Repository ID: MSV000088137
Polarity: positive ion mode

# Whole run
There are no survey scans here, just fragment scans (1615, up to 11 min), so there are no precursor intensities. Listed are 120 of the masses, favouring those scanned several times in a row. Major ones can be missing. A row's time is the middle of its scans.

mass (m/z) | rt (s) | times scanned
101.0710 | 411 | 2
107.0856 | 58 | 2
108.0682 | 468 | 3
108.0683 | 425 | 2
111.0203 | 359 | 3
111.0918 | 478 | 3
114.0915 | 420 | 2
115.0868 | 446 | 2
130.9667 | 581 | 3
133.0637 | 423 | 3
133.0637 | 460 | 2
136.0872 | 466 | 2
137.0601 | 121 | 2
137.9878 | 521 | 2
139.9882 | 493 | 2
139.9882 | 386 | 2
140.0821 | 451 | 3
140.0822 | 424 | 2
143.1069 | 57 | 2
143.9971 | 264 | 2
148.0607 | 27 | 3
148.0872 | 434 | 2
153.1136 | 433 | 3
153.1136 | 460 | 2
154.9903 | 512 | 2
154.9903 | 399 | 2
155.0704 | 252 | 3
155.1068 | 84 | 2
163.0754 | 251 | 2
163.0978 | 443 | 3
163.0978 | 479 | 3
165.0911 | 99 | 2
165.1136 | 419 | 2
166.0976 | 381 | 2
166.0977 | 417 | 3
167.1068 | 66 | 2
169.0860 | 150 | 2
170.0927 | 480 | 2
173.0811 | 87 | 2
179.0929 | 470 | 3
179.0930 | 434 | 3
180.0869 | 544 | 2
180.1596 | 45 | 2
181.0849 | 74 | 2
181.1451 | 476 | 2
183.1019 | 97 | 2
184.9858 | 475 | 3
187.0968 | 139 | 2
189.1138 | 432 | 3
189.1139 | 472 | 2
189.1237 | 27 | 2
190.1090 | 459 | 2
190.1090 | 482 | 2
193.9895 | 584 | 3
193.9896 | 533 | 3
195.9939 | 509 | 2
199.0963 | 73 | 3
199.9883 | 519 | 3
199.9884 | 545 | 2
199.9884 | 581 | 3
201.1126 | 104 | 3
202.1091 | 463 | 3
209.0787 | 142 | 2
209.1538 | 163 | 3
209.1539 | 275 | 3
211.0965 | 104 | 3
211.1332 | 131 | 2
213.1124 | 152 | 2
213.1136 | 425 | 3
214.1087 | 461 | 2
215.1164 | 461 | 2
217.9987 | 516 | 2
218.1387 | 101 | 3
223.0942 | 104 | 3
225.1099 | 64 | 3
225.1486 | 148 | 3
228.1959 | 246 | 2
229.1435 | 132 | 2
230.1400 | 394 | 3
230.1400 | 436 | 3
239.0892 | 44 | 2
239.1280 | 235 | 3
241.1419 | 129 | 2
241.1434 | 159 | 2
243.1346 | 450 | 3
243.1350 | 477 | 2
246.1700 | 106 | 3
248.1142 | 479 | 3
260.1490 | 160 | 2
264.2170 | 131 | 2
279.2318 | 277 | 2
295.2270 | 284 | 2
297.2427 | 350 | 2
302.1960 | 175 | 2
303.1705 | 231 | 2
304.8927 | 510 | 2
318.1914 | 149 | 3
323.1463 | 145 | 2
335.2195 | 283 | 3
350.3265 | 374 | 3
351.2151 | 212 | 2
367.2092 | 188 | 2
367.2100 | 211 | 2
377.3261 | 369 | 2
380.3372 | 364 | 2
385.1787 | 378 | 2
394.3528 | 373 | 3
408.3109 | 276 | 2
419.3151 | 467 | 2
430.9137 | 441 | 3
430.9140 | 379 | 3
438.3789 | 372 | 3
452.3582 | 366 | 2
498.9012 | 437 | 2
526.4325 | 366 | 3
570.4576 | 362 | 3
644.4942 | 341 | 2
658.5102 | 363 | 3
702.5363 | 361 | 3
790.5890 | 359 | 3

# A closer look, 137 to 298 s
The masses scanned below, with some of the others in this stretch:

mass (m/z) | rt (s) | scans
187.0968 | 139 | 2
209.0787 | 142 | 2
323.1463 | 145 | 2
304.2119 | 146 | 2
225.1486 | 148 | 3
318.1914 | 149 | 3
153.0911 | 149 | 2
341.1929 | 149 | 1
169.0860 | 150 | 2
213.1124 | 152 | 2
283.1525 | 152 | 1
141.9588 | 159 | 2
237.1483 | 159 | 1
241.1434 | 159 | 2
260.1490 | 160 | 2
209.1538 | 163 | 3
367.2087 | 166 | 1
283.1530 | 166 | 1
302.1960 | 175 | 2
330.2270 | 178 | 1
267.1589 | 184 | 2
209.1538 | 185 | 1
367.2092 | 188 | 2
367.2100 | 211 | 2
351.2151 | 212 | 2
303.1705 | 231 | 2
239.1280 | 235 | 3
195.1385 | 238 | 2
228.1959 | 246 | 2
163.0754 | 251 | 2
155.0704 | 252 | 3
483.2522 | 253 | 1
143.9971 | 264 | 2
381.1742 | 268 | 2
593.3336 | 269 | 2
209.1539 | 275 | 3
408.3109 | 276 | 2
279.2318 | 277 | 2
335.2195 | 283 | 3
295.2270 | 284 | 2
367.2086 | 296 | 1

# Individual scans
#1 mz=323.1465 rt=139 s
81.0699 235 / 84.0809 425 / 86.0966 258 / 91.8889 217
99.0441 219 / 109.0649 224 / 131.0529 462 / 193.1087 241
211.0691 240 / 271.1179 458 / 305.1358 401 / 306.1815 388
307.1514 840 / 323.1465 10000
Best ion formula, uncertain: C13H19N6O4+. This scan alone may not settle the call.

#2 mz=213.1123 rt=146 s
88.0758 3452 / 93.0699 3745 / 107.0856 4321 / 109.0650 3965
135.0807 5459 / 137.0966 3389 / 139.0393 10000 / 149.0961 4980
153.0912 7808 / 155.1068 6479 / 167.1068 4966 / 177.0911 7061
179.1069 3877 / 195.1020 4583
Likely formula C11H16O4 ([M+H]+, ion C11H17O4+). Estimated probability 0.79.
Peak formulas, by exact mass:
195.1020 C11H15O3+ (loss of H2O)
177.0911 C11H13O2+ (loss of 2 H2O)
167.1068 C10H15O2+ (loss of CH2O2)
155.1068 C9H15O2+ (loss of C2H2O2)
153.0912 C9H13O2+ (loss of C2H4O2)
149.0961 C10H13O+ (loss of CH2O2 + H2O)
139.0393 C7H7O3+ (loss of C4H10O)
137.0966 C9H13O+ (loss of C2H4O3)
135.0807 C9H11O+ (loss of C2H6O3)
109.0650 C7H9O+
107.0856 C8H11+
93.0699 C7H9+

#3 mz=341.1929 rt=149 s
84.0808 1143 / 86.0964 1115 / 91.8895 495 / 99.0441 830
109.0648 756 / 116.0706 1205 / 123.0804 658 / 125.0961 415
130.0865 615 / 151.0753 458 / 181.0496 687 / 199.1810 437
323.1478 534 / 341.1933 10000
Fragments with one fitting formula: 130.0865 C6H12NO2+, 125.0961 C8H13O+, 123.0804 C8H11O+, 116.0706 C5H10NO2+, 109.0648 C7H9O+, 99.0441 C5H7O2+, 86.0964 C5H12N+, 84.0808 C5H10N+. Tentative formulas, best first: C13H29N2O8+, score 0.48.

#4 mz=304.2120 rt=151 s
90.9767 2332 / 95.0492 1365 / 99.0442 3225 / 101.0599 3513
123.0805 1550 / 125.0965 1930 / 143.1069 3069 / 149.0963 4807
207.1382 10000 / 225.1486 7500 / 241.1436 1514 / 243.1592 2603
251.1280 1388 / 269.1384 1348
Likely formula C15H26O5 ([M+NH4]+, ion C15H30NO5+). Estimated probability 0.80.
Peak formulas, by exact mass:
243.1592 C13H23O4+ (loss of C2H7NO)
241.1436 C13H21O4+
225.1486 C13H21O3+
207.1382 C13H19O2+
149.0963 C10H13O+
143.1069 C8H15O2+
125.0965 C8H13O+
123.0805 C8H11O+
101.0599 C5H9O2+
99.0442 C5H7O2+
95.0492 C6H7O+

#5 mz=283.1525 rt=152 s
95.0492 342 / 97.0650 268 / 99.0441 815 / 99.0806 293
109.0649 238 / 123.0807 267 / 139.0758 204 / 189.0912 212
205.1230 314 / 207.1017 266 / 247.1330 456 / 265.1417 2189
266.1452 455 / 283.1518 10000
Losses from the precursor: H2O to 265.1417. Fragments with one fitting formula: 139.0758 C8H11O2+, 123.0807 C8H11O+, 109.0649 C7H9O+, 99.0806 C6H11O+, 99.0441 C5H7O2+, 97.0650 C6H9O+, 95.0492 C6H7O+. Tentative formulas, best first: C13H24NaO5+, score 0.26.

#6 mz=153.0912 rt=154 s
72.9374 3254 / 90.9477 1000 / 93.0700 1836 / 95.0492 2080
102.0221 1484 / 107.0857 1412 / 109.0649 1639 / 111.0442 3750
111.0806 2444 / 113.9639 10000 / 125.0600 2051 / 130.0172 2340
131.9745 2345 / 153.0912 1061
Likely formula C9H12O2 ([M+H]+, ion C9H13O2+). Much of the strong signal is not assigned to this ion.

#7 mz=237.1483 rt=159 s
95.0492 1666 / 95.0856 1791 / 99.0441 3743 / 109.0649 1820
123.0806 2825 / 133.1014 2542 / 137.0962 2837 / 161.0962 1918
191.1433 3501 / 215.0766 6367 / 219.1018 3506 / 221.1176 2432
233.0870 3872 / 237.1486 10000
Losses from the precursor: CH2O2 to 191.1433. Fragments with one fitting formula: 137.0962 C9H13O+, 133.1014 C10H13+, 123.0806 C8H11O+, 109.0649 C7H9O+, 99.0441 C5H7O2+, 95.0856 C7H11+, 95.0492 C6H7O+.

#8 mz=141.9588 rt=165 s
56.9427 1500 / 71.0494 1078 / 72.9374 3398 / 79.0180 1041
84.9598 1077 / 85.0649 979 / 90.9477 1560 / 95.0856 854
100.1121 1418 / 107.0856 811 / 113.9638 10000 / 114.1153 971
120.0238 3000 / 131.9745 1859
Reads as inorganic or metal-containing ion. Estimated probability 0.80.

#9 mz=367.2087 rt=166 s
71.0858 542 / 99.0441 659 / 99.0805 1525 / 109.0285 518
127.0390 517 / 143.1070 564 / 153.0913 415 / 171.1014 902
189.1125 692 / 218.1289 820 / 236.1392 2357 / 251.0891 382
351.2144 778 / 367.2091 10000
Best ion formula, uncertain: C18H32NaO6+. Estimated probability 0.63.
Peak formulas, by exact mass:
367.2091 C18H32NaO6+ precursor
251.0891 C11H16NaO5+
189.1125 C9H17O4+
171.1014 C9H15O3+
153.0913 C9H13O2+
143.1070 C8H15O2+
127.0390 C6H7O3+
109.0285 C6H5O2+
99.0805 C6H11O+
99.0441 C5H7O2+
71.0858 C5H11+

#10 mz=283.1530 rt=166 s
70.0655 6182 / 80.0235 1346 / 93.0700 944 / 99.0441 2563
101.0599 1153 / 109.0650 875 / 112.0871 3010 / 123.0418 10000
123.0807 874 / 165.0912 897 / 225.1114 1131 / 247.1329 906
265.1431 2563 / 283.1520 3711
Losses from the precursor: H2O to 265.1431. Fragments with one fitting formula: 165.0912 C10H13O2+, 123.0807 C8H11O+, 112.0871 C5H10N3+, 109.0650 C7H9O+, 101.0599 C5H9O2+, 99.0441 C5H7O2+, 93.0700 C7H9+, 70.0655 C4H8N+.

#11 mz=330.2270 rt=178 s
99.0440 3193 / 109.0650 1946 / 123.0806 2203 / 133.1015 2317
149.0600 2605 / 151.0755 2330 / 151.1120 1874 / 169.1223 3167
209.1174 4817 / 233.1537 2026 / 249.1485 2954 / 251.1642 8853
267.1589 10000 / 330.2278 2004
Likely formula C17H28O5 ([M+NH4]+, ion C17H32NO5+). Estimated probability 0.83.
Chance of each structure for C17H28O5 [M+NH4]+:
Arteether, CCOC1OC2OC3(C)CCC4C(C)CCC(C1C)C24OO3, p=22%
none of these, p=78%
Peak formulas, by exact mass:
330.2278 C17H32NO5+ precursor
267.1589 C15H23O4+
251.1642 C15H23O3+
249.1485 C15H21O3+
233.1537 C15H21O2+
169.1223 C10H17O2+
151.1120 C10H15O+
151.0755 C9H11O2+
149.0600 C9H9O2+
133.1015 C10H13+
123.0806 C8H11O+
109.0650 C7H9O+
99.0440 C5H7O2+

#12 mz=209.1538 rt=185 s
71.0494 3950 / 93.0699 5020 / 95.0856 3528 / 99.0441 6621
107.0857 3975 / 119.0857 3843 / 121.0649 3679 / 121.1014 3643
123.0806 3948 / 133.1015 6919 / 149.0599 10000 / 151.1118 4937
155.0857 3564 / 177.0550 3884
Likely formula C13H20O2 ([M+H]+, ion C13H21O2+). Estimated probability 0.80.
Chance of each structure for C13H20O2 [M+H]+:
CC(=O)C=CC12OC1(C)CCCC2(C)C, p=5%
hydroxy-beta-ionone, CC(=O)C=CC1=C(C)CC(O)CC1(C)C, p=5%
none of these, p=90%
Peak formulas, by exact mass:
151.1118 C10H15O+ (loss of C3H6O)
133.1015 C10H13+ (loss of C3H8O2)
123.0806 C8H11O+ (loss of C5H10O)
121.1014 C9H13+ (loss of C4H8O2)
121.0649 C8H9O+ (loss of C5H12O)
119.0857 C9H11+ (loss of C4H10O2)
107.0857 C8H11+
99.0441 C5H7O2+
95.0856 C7H11+
93.0699 C7H9+
71.0494 C4H7O+

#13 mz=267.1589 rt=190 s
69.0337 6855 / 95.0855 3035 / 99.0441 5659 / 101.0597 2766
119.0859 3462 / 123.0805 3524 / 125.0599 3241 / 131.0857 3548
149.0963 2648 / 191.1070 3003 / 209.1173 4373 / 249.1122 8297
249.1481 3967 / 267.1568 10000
Composition C15H23O4+; not identified further. Estimated probability 1.00.
Chance of each structure for C15H24O5 [M+H-H2O]+:
Dihydroartemisinin, CC1CCC2C(C)C(O)OC3OC4(C)CCC1C32OO4, p=7%
CC(=O)CC(O)C1(C)CCC2OC(C)(C=O)CCC2O1, p=3%
none of these, p=90%
Peak formulas, by exact mass:
267.1568 C15H23O4+ precursor
249.1481 C15H21O3+ (loss of H2O)
209.1173 C12H17O3+ (loss of C3H6O)
191.1070 C12H15O2+ (loss of C3H8O2)
149.0963 C10H13O+
131.0857 C10H11+
125.0599 C7H9O2+
123.0805 C8H11O+
119.0859 C9H11+
101.0597 C5H9O2+
99.0441 C5H7O2+
95.0855 C7H11+
69.0337 C4H5O+

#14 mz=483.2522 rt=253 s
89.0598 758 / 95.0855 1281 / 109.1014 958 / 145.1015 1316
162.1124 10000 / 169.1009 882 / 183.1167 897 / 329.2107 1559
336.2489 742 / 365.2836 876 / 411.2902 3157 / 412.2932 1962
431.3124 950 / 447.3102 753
Fragments with one fitting formula: 169.1009 C13H13+, 162.1124 C7H16NO3+, 145.1015 C11H13+, 109.1014 C8H13+, 95.0855 C7H11+, 89.0598 C4H9O2+.

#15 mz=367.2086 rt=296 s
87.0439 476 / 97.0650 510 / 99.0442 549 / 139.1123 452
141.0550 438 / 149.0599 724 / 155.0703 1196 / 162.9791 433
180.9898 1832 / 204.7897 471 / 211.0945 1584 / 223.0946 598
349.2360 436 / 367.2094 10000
Best ion formula, uncertain: C18H32NaO6+. This scan alone may not settle the call. Estimated probability 0.77.
Peak formulas, by exact mass:
367.2094 C18H32NaO6+ precursor
223.0946 C10H16NaO4+
211.0945 C9H16NaO4+
155.0703 C8H11O3+
149.0599 C9H9O2+
141.0550 C7H9O3+
139.1123 C9H15O+
99.0442 C5H7O2+
97.0650 C6H9O+
87.0439 C4H7O2+

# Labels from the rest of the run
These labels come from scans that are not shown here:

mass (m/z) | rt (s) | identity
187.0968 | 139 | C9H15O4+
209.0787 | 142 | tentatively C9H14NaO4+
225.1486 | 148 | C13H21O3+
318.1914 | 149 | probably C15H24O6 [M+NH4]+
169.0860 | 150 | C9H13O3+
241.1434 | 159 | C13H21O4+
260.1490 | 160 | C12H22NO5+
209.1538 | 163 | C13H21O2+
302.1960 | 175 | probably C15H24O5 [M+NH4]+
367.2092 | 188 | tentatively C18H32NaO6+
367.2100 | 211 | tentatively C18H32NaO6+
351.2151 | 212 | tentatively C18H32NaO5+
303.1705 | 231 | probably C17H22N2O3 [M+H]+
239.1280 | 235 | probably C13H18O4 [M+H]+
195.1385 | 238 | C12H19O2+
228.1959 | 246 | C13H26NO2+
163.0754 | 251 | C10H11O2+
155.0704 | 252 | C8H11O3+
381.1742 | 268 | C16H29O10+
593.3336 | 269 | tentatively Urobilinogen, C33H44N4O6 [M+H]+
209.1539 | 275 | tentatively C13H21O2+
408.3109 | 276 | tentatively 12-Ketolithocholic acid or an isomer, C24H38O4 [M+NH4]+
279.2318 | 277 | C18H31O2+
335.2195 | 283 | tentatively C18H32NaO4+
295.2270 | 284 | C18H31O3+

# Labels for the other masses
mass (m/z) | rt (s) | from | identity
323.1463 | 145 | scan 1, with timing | tentatively C13H19N6O4+, though it may just be [M+Na]+ of the molecule that gives 318.1914 (C15H24O6)
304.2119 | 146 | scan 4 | probably C15H26O5 [M+NH4]+
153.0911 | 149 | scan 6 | probably C9H12O2 [M+H]+ (the spectrum may be mixed)
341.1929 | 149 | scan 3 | unknown
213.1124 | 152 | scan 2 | probably C11H16O4 [M+H]+
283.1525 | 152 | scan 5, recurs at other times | unknown (perhaps background, or a peak's tail)
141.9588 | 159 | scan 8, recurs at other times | probably an inorganic or metal-containing ion (perhaps background, or a peak's tail)
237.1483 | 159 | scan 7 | unknown
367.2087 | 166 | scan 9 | tentatively C18H32NaO6+
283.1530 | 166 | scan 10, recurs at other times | unknown (perhaps background, or a peak's tail)
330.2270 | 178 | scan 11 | probably C17H28O5 [M+NH4]+
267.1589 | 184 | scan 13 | C15H23O4+
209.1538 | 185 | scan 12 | probably C13H20O2 [M+H]+
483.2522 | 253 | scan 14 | unknown
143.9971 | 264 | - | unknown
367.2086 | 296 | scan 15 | tentatively C18H32NaO6+